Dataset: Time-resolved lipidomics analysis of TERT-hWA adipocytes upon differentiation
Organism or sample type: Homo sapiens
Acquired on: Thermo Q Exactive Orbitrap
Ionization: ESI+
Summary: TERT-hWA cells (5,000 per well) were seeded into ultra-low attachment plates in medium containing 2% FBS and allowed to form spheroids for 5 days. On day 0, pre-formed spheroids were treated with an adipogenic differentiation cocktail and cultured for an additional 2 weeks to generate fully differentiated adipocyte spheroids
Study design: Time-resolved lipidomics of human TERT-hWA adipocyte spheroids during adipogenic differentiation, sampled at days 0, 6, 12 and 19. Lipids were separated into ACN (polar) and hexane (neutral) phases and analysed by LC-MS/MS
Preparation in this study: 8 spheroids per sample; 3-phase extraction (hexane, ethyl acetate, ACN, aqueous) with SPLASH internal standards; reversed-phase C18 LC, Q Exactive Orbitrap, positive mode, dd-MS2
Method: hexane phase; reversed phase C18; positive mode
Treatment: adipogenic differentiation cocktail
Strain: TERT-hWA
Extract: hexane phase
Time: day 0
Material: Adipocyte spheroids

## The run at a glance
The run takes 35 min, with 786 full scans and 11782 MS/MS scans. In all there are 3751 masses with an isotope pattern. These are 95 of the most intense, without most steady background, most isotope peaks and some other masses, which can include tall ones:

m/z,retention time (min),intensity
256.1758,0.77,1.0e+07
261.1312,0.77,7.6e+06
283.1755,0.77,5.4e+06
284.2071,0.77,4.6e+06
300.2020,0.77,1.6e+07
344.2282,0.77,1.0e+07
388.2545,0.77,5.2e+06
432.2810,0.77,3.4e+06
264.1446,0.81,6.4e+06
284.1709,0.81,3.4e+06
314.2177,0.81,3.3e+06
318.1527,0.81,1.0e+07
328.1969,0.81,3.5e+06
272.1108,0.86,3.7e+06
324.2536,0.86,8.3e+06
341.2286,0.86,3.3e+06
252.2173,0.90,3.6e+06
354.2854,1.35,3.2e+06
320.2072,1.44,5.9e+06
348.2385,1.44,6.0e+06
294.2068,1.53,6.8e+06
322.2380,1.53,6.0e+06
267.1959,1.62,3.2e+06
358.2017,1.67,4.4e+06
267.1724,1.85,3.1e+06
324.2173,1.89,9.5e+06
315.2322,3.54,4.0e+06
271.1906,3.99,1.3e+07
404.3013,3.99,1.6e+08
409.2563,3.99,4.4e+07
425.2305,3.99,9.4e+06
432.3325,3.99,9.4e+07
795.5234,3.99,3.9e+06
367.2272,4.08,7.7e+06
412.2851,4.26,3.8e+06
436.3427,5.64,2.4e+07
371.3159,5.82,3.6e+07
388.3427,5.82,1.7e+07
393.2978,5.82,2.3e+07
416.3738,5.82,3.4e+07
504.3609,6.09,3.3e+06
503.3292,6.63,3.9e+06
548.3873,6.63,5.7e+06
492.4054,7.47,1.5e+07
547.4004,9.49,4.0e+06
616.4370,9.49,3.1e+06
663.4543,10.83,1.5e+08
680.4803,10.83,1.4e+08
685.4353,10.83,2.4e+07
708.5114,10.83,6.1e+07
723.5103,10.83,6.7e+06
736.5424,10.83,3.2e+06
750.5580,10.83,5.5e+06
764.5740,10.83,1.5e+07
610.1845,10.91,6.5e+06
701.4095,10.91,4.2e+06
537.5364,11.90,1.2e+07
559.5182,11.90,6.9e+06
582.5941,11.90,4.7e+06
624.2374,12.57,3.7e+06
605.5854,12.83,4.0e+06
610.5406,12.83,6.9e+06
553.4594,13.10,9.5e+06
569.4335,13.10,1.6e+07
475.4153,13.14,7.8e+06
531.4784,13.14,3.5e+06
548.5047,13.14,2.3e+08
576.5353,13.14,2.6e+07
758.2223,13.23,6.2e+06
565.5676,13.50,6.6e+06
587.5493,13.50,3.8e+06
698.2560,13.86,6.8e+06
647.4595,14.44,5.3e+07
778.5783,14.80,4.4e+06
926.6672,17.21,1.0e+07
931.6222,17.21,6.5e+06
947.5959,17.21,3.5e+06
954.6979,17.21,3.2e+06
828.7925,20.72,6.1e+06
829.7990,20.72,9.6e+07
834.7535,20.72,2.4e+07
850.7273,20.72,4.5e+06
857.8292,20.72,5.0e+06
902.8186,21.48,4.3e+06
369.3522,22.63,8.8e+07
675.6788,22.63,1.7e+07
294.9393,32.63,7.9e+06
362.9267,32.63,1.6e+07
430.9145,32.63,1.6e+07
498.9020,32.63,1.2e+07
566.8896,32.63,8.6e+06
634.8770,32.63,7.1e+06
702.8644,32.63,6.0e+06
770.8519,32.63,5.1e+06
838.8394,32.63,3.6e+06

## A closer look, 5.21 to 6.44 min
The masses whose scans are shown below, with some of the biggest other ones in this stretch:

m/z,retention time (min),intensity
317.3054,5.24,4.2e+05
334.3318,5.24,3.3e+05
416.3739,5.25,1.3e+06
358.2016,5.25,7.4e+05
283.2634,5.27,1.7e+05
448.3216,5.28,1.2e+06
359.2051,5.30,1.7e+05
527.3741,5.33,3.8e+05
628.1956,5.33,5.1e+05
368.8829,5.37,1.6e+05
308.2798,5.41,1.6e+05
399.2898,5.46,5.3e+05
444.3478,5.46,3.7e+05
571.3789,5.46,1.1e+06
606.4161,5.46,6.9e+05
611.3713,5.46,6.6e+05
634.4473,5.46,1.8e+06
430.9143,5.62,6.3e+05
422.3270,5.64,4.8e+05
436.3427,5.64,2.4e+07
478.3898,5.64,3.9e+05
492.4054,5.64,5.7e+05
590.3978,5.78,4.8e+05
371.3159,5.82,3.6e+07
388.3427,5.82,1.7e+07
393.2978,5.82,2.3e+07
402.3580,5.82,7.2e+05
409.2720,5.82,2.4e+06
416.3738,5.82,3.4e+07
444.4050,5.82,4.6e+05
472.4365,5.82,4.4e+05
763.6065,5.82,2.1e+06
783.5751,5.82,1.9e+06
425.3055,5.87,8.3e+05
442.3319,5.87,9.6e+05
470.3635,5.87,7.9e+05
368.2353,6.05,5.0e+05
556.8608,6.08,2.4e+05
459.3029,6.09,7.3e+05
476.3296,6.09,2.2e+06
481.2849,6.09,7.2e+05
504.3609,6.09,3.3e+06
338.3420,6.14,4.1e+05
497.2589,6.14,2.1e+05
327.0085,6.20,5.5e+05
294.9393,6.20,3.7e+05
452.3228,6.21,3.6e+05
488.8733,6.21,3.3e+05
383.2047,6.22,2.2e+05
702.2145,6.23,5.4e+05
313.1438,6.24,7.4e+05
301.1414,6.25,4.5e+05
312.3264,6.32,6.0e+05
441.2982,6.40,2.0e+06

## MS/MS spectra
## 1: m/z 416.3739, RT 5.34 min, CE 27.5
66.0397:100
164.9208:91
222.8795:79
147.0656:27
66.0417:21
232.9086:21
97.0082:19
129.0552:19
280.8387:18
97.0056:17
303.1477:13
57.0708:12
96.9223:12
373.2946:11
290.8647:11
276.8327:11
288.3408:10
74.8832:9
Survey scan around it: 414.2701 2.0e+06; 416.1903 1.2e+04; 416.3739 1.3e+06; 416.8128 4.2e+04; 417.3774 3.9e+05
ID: Tentative composition C24H50NO4+. This scan alone may not settle the call. Some main peaks are unassigned, so the spectrum may be mixed.

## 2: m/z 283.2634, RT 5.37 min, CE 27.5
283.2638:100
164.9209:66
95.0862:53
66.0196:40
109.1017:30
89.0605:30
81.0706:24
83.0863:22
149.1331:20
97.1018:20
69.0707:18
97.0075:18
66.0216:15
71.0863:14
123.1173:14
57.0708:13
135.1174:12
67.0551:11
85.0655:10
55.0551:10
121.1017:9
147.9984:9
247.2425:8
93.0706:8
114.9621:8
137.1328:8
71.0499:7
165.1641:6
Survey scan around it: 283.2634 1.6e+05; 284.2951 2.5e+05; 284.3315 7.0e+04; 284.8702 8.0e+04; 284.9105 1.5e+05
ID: Ion C18H35O2+, likely [M+H]+ of C18H34O2; structure open.
Assigned peaks: m/z 283.2638 C18H35O2+ precursor; m/z 247.2425 C18H31+ loss of 2 H2O; m/z 165.1641 C12H21+; m/z 149.1331 C11H17+; m/z 137.1328 C10H17+; m/z 135.1174 C10H15+; m/z 123.1173 C9H15+; m/z 121.1017 C9H13+; m/z 109.1017 C8H13+; m/z 97.1018 C7H13+; m/z 95.0862 C7H11+; m/z 93.0706 C7H9+; m/z 85.0655 C5H9O+; m/z 83.0863 C6H11+; m/z 81.0706 C6H9+; m/z 71.0863 C5H11+; m/z 71.0499 C4H7O+; m/z 69.0707 C5H9+; m/z 67.0551 C5H7+; m/z 57.0708 C4H9+; m/z 55.0551 C4H7+

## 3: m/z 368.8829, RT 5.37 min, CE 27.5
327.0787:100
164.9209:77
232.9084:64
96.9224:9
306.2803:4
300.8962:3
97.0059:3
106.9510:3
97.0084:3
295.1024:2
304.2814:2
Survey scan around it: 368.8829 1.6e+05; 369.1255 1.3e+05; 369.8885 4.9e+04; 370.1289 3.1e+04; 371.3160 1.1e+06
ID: Reads as inorganic or metal-containing ion. The spectrum may be mixed.

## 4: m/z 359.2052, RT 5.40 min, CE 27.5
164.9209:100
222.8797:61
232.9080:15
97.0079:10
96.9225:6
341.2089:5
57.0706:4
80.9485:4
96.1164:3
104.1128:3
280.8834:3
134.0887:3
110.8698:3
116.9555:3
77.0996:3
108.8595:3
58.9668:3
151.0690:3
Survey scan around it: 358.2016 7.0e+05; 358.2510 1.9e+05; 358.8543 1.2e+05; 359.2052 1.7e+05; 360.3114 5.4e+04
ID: Tentative composition C21H28NO4+. The selected precursor is its M+1 isotope peak. The spectrum may be mixed.

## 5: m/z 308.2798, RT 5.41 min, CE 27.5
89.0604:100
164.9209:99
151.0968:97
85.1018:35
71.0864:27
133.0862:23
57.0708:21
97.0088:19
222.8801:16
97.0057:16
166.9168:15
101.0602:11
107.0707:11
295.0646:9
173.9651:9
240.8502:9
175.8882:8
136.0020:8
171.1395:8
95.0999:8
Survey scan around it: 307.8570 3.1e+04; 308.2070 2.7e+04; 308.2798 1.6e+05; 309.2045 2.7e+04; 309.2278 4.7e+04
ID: Ion C16H38NO4+, likely [M+NH4]+ of C16H34O4; structure open. Likely class: Organooxygen compounds.
Chance of each structure for C16H34O4 [M+NH4]+: 2-[2-(2-decoxyethoxy)ethoxy]ethanol, CCCCCCCCCCOCCOCCOCCO, p=0.22; 2-[2-(2-decan-2-yloxyethoxy)ethoxy]ethanol, CCCCCCCCC(C)OCCOCCOCCO, p=0.16; 2-[2-[2-(3-methylnonoxy)ethoxy]ethoxy]ethanol, CCCCCCC(C)CCOCCOCCOCCO, p=0.03; 2-[2-(2-decan-3-yloxyethoxy)ethoxy]ethanol, CCCCCCCC(CC)OCCOCCOCCO, p=0.03; other, p=0.56
Assigned peaks: m/z 151.0968 C6H15O4+; m/z 107.0707 C4H11O3+; m/z 101.0602 C5H9O2+; m/z 85.1018 C6H13+; m/z 71.0864 C5H11+; m/z 57.0708 C4H9+

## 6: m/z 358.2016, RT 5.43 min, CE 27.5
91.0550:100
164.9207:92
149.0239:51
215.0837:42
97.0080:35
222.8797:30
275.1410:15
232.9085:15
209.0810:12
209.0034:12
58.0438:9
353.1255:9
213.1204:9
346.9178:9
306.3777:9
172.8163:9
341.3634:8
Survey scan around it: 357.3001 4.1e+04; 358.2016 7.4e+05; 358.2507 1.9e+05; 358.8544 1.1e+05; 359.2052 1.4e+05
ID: Tentative composition C21H28NO4+. This scan alone may not settle the call. Some main peaks are unassigned, so the spectrum may be mixed.

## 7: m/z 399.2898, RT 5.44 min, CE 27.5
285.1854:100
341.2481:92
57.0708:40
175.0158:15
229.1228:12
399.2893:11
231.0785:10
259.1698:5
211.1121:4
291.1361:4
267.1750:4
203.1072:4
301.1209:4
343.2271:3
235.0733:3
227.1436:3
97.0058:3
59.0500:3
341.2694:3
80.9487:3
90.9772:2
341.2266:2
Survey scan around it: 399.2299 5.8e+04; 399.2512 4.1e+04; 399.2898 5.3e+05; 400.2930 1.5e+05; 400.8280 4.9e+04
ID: Tentative composition C26H39O3+.
Assigned peaks: m/z 399.2893 C26H39O3+ precursor; m/z 341.2481 C23H33O2+ loss of C3H6O; m/z 285.1854 C19H25O2+; m/z 259.1698 C17H23O2+; m/z 229.1228 C15H17O2+; m/z 211.1121 C15H15O+; m/z 57.0708 C4H9+

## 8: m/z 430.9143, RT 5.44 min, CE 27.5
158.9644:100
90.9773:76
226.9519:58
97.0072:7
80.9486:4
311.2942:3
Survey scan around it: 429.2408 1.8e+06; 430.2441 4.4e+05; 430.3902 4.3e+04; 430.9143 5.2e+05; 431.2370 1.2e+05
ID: Reads as salt cluster ion.

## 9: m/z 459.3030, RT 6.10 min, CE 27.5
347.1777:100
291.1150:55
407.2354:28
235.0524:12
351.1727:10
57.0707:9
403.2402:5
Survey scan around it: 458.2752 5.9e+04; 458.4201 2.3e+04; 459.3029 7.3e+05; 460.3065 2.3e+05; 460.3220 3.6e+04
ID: Tentatively bis(2,4-ditert-butylphenyl) hydrogen phosphite, CC(C)(C)c1ccc(OP(O)Oc2ccc(C(C)(C)C)cc2C(C)(C)C)c(C(C)(C)C)c1 (C28H43O3P, [M+H]+). Likely class: Benzene and substituted derivatives.
Chance of each structure for C28H43O3P [M+H]+: bis(2,4-ditert-butylphenyl) hydrogen phosphite, CC(C)(C)c1ccc(OP(O)Oc2ccc(C(C)(C)C)cc2C(C)(C)C)c(C(C)(C)C)c1, p=0.60; other, p=0.40
Assigned peaks: m/z 403.2402 C24H36O3P+ loss of C4H8; m/z 347.1777 C20H28O3P+; m/z 291.1150 C16H20O3P+; m/z 235.0524 C12H12O3P+; m/z 57.0707 C4H9+

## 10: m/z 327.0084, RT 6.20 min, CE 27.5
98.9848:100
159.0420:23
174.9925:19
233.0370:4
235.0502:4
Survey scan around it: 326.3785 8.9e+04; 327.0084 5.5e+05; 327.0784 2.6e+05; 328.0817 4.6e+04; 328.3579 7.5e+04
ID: Tentative composition C9H19Cl3O4P+.

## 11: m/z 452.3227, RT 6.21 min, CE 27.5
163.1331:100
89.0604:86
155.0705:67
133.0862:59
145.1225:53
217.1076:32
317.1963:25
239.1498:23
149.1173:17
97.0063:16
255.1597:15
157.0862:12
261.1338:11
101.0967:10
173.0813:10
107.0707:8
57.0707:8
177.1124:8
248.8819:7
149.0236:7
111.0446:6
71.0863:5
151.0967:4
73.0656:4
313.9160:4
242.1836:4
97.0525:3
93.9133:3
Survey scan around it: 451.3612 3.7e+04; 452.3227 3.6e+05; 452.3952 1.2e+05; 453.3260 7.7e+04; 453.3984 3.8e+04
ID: [M+NH4]+ of C22H42O8, probably Bis[2-(2-butoxyethoxy)ethyl] hexandioate, CCCCOCCOCCOC(=O)CCCCC(=O)OCCOCCOCCCC.
Chance of each structure for C22H42O8 [M+NH4]+: Bis[2-(2-butoxyethoxy)ethyl] hexandioate, CCCCOCCOCCOC(=O)CCCCC(=O)OCCOCCOCCCC, p=0.72; other, p=0.28
Assigned peaks: m/z 239.1498 C10H23O6+; m/z 217.1076 C10H17O5+; m/z 177.1124 C8H17O4+; m/z 173.0813 C8H13O4+; m/z 163.1331 C8H19O3+ (piece *OCCOCCOCCCC); m/z 157.0862 C8H13O3+; m/z 155.0705 C8H11O3+; m/z 151.0967 C6H15O4+; m/z 149.1173 C7H17O3+; m/z 149.0236 C8H5O3+; m/z 145.1225 C8H17O2+ (piece *CCOCCOCCCC); m/z 133.0862 C6H13O3+; m/z 111.0446 C6H7O2+; m/z 107.0707 C4H11O3+; m/z 101.0967 C6H13O+ (piece *CCOCCCC); m/z 89.0604 C4H9O2+; m/z 73.0656 C4H9O+ (piece *OCCCC); m/z 71.0863 C5H11+; m/z 57.0707 C4H9+ (piece *CCCC)

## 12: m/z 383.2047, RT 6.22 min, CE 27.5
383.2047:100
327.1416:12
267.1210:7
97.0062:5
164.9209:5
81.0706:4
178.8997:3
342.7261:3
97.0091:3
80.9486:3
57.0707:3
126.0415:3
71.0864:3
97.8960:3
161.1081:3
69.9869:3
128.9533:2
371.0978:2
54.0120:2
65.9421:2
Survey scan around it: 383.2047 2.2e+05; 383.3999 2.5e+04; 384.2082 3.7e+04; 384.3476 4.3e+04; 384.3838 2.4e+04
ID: [M+Na]+ of C18H32O7, probably Tributyl citrate, CCCCOC(=O)CC(O)(CC(=O)OCCCC)C(=O)OCCCC.

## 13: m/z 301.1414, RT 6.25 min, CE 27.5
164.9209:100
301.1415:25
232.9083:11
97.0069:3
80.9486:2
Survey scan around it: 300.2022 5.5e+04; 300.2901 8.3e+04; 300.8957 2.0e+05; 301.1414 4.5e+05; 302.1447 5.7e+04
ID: Composition C16H22NaO4+; not identified further. This ion alone may not settle the call. Some main peaks are unassigned, so the spectrum may be mixed.

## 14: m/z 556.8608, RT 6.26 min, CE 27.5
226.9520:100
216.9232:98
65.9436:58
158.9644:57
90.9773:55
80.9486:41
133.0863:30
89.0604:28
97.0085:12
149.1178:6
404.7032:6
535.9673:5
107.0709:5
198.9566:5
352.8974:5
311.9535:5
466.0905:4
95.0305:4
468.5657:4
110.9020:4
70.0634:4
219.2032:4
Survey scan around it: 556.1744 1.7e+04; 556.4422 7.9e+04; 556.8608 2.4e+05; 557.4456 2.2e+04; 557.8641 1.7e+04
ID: Reads as inorganic or metal-containing ion.

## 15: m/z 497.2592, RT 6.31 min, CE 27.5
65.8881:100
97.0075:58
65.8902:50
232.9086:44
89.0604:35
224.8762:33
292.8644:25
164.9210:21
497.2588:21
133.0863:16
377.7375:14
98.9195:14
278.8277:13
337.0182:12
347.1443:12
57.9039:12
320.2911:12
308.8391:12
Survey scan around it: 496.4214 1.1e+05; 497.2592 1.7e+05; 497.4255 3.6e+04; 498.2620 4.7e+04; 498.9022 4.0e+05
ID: This mass peaks at the same time as that of scan 9, and together they fit one molecule, C28H43O3P, as [M+H]+ there and [M+K]+ here. That would make the ion C28H43KO3P+.

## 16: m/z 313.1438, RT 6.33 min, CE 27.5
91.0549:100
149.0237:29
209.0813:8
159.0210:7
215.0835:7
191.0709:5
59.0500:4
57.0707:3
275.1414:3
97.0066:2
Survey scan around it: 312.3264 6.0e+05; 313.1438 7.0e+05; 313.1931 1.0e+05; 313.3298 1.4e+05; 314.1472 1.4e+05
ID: Likely Benzyl butyl phthalate, CCCCOC(=O)c1ccccc1C(=O)OCc1ccccc1 or a close isomer (C19H20O4, [M+H]+). Likely class: Benzene and substituted derivatives.
Assigned peaks: m/z 209.0813 C11H13O4+; m/z 191.0709 C11H11O3+; m/z 149.0237 C8H5O3+; m/z 91.0549 C7H7+

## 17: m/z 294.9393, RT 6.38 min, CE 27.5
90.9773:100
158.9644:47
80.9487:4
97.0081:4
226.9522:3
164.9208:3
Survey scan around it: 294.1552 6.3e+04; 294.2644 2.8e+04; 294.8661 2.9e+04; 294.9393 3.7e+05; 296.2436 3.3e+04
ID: Reads as salt cluster ion.

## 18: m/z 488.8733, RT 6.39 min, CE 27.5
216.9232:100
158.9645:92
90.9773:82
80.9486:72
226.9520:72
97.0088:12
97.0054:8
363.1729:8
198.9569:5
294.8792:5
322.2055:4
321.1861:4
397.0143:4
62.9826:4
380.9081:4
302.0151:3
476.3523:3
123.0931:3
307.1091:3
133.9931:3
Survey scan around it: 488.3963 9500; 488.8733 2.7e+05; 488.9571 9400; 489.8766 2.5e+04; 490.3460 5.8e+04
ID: Reads as inorganic or metal-containing ion.

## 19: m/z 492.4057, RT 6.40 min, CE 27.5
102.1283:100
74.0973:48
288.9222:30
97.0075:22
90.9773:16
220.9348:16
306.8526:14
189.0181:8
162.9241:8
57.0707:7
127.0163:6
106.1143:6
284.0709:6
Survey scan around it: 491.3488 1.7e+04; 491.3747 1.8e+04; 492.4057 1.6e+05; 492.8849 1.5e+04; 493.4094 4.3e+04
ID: Tentative composition C30H54NO4+.
Assigned peaks: m/z 57.0707 C4H9+

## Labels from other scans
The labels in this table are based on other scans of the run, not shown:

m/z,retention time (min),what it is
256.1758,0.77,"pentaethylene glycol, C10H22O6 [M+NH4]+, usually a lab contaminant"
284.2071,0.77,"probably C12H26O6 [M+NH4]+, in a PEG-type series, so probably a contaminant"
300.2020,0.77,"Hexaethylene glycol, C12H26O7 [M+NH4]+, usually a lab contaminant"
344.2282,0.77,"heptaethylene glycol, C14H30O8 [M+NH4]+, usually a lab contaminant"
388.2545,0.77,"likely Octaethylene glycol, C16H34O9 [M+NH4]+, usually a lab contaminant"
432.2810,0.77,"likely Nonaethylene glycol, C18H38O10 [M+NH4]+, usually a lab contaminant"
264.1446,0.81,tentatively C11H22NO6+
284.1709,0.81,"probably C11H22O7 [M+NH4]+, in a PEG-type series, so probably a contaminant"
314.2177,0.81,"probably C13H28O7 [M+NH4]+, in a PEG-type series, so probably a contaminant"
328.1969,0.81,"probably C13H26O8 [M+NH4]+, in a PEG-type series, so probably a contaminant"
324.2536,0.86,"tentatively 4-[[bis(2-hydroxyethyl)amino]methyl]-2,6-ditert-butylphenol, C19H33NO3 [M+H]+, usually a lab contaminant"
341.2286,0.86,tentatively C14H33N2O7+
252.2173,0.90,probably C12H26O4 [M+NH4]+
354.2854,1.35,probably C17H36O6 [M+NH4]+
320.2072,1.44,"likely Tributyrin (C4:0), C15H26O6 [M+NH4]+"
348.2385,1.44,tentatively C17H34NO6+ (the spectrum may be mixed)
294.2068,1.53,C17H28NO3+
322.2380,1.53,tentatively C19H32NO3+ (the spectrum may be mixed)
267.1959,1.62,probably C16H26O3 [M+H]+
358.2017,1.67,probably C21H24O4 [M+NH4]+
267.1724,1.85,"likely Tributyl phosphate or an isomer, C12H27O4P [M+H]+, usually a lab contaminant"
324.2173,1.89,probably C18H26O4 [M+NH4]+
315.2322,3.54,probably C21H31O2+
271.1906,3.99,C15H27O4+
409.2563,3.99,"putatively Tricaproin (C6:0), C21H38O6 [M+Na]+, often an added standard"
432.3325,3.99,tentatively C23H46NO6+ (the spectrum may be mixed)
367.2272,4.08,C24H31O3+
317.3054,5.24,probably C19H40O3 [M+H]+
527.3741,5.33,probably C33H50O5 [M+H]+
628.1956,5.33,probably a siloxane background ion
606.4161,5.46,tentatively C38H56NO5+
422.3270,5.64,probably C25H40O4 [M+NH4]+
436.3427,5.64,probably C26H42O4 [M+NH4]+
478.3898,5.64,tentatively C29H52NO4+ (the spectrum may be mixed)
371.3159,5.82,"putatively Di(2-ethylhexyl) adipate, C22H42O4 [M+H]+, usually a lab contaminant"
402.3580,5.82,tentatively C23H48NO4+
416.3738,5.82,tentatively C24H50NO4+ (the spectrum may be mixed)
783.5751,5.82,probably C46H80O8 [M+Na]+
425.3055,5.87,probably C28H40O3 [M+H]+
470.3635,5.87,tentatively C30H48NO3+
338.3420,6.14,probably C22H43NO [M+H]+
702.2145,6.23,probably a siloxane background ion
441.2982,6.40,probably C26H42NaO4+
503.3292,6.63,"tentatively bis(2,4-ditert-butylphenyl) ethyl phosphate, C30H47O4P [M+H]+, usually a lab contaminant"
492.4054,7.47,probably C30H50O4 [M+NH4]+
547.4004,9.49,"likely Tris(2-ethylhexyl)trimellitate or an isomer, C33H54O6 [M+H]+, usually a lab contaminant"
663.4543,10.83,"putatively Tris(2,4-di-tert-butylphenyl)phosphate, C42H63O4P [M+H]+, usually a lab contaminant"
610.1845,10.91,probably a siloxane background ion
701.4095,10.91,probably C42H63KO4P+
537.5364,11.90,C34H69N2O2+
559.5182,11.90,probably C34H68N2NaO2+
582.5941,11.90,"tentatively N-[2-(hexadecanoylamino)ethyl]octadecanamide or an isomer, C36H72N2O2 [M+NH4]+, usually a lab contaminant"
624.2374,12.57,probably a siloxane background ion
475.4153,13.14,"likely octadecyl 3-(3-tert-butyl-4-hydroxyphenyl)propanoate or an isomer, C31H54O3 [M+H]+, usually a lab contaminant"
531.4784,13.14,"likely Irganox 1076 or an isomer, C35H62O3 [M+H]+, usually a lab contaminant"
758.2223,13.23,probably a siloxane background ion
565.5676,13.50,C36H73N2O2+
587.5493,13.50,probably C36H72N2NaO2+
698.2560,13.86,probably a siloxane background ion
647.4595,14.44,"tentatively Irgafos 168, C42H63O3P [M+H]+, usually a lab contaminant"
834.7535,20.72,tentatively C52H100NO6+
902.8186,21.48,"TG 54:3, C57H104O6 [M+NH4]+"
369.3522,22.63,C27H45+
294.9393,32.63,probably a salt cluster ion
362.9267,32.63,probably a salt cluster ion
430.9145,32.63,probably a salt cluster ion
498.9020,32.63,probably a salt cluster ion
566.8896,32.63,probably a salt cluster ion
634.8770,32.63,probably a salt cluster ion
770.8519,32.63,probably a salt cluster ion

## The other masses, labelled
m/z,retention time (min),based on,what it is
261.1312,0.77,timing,"probably [M+Na]+ of the molecule that gives 256.1758 (pentaethylene glycol), usually a lab contaminant"
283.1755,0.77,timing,"probably [M+H]+ of the molecule that gives 300.2020 (Hexaethylene glycol), usually a lab contaminant"
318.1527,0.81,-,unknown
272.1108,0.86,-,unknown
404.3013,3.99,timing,"probably [M+NH4]+ of the molecule that gives 409.2563 (putatively Tricaproin (C6:0)), often an added standard"
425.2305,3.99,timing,"probably [M+K]+ of the molecule that gives 409.2563 (putatively Tricaproin (C6:0)), often an added standard"
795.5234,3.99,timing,"probably [2M+Na]+ of the molecule that gives 409.2563 (putatively Tricaproin (C6:0)), often an added standard"
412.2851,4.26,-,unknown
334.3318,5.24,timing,probably [M+NH4]+ of the molecule that gives 317.3054 (C19H40O3)
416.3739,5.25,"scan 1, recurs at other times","tentatively C24H50NO4+ (the spectrum may be mixed) (perhaps background, or a peak's tail)"
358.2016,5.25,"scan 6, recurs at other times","tentatively C21H28NO4+ (the spectrum may be mixed) (perhaps background, or a peak's tail)"
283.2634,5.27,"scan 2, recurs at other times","probably C18H34O2 [M+H]+ (perhaps background, or a peak's tail)"
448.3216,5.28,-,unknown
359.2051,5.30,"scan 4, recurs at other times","perhaps an isotope peak of C21H28NO4+ (perhaps background, or a peak's tail)"
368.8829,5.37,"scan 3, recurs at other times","probably an inorganic or metal-containing ion (perhaps background, or a peak's tail)"
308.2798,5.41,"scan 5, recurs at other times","probably C16H34O4 [M+NH4]+ (perhaps background, or a peak's tail)"
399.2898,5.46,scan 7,tentatively C26H39O3+
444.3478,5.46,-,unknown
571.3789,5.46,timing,probably [M+H-H2O]+ of the molecule that gives 606.4161 (tentatively C38H52O5)
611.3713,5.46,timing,probably [M+Na]+ of the molecule that gives 606.4161 (tentatively C38H52O5)
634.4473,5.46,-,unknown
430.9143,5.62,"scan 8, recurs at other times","probably a salt cluster ion (perhaps background, or a peak's tail)"
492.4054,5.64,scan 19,tentatively C30H54NO4+
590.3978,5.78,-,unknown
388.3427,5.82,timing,"probably [M+NH4]+ of the molecule that gives 371.3159 (putatively Di(2-ethylhexyl) adipate), usually a lab contaminant"
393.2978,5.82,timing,"probably [M+Na]+ of the molecule that gives 371.3159 (putatively Di(2-ethylhexyl) adipate), usually a lab contaminant"
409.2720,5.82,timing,"probably [M+K]+ of the molecule that gives 371.3159 (putatively Di(2-ethylhexyl) adipate), usually a lab contaminant"
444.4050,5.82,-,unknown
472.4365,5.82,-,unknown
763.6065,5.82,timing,"probably [2M+Na]+ of the molecule that gives 371.3159 (putatively Di(2-ethylhexyl) adipate), usually a lab contaminant"
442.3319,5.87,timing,probably [M+NH4]+ of the molecule that gives 425.3055 (C28H40O3)
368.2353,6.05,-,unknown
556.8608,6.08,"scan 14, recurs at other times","probably an inorganic or metal-containing ion (perhaps background, or a peak's tail)"
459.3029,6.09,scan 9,"tentatively bis(2,4-ditert-butylphenyl) hydrogen phosphite, C28H43O3P [M+H]+, usually a lab contaminant"
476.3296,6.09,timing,"probably [M+NH4]+ of the molecule that gives 459.3029 (C28H43O3P), usually a lab contaminant"
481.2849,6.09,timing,"probably [M+Na]+ of the molecule that gives 459.3029 (C28H43O3P), usually a lab contaminant"
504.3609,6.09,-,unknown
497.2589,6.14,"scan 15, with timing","probably [M+K]+ of the molecule that gives 459.3029 (C28H43O3P), usually a lab contaminant"
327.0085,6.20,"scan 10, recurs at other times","tentatively C9H19Cl3O4P+ (perhaps background, or a peak's tail)"
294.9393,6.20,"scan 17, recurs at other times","probably a salt cluster ion (perhaps background, or a peak's tail)"
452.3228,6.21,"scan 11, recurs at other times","likely Bis[2-(2-butoxyethoxy)ethyl] hexandioate, C22H42O8 [M+NH4]+, usually a lab contaminant (perhaps background, or a peak's tail)"
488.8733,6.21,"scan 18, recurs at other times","probably an inorganic or metal-containing ion (perhaps background, or a peak's tail)"
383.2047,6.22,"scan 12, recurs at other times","likely Tributyl citrate, C18H32O7 [M+Na]+, usually a lab contaminant (perhaps background, or a peak's tail)"
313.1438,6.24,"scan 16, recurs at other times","likely Benzyl butyl phthalate or an isomer, C19H20O4 [M+H]+, usually a lab contaminant (perhaps background, or a peak's tail)"
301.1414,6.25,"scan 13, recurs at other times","probably C16H22NaO4+ (the spectrum may be mixed) (perhaps background, or a peak's tail)"
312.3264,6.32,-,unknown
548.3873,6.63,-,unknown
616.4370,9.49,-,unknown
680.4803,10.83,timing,"probably [M+NH4]+ of the molecule that gives 663.4543 (putatively Tris(2,4-di-tert-butylphenyl)phosphate), usually a lab contaminant"
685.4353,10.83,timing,"probably [M+Na]+ of the molecule that gives 663.4543 (putatively Tris(2,4-di-tert-butylphenyl)phosphate), usually a lab contaminant"
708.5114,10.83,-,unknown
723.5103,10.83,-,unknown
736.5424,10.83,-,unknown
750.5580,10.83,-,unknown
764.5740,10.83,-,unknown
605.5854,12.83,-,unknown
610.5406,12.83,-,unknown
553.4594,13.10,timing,"probably [M+Na]+ of the molecule that gives 531.4784 (likely Irganox 1076 or an isomer), usually a lab contaminant"
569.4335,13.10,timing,"probably [M+K]+ of the molecule that gives 531.4784 (likely Irganox 1076 or an isomer), usually a lab contaminant"
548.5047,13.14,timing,"probably [M+NH4]+ of the molecule that gives 531.4784 (likely Irganox 1076 or an isomer), usually a lab contaminant"
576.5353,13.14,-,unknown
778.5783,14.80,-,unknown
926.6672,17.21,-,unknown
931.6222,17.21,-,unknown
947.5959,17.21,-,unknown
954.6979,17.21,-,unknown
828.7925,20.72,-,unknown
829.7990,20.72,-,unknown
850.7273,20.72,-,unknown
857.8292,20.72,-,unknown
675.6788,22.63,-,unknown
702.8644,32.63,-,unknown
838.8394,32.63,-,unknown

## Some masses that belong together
- At 0.77 min, 2 masses probably come from one molecule, Hexaethylene glycol (C12H26O7), usually a lab contaminant: 300.2020 [M+NH4]+ and 283.1755 [M+H]+.
- At 0.77 min, 2 masses probably come from one molecule, pentaethylene glycol (C10H22O6), usually a lab contaminant: 256.1758 [M+NH4]+ and 261.1312 [M+Na]+.
- At 3.99 min, 4 masses probably come from one molecule, putatively Tricaproin (C6:0) (C21H38O6), often an added standard: 409.2563 [M+Na]+, 404.3013 [M+NH4]+, 425.2305 [M+K]+ and 795.5234 [2M+Na]+.
- At 5.24 min, 2 masses probably come from one molecule, C19H40O3: 317.3054 [M+H]+ and 334.3318 [M+NH4]+.
- At 5.46 min, 3 masses probably come from one molecule, C38H52O5: 606.4161 [M+NH4]+, 611.3713 [M+Na]+ and 571.3789 [M+H-H2O]+.
- At 5.82 min, 5 masses probably come from one molecule, putatively Di(2-ethylhexyl) adipate (C22H42O4), usually a lab contaminant: 371.3159 [M+H]+, 393.2978 [M+Na]+, 388.3427 [M+NH4]+, 409.2720 [M+K]+ and 763.6065 [2M+Na]+.
- At 5.87 min, 2 masses probably come from one molecule, C28H40O3: 425.3055 [M+H]+ and 442.3319 [M+NH4]+.
- At 6.09 min, 4 masses probably come from one molecule, tentatively bis(2,4-ditert-butylphenyl) hydrogen phosphite (C28H43O3P), usually a lab contaminant: 459.3029 [M+H]+, 481.2849 [M+Na]+, 476.3296 [M+NH4]+ and 497.2589 [M+K]+.
- At 10.83 min, 3 masses probably come from one molecule, putatively Tris(2,4-di-tert-butylphenyl)phosphate (C42H63O4P), usually a lab contaminant: 663.4543 [M+H]+, 685.4353 [M+Na]+ and 680.4803 [M+NH4]+.
- At 13.14 min, 4 masses probably come from one molecule, likely Irganox 1076 or an isomer (C35H62O3), usually a lab contaminant: 531.4784 [M+H]+, 553.4594 [M+Na]+, 548.5047 [M+NH4]+ and 569.4335 [M+K]+.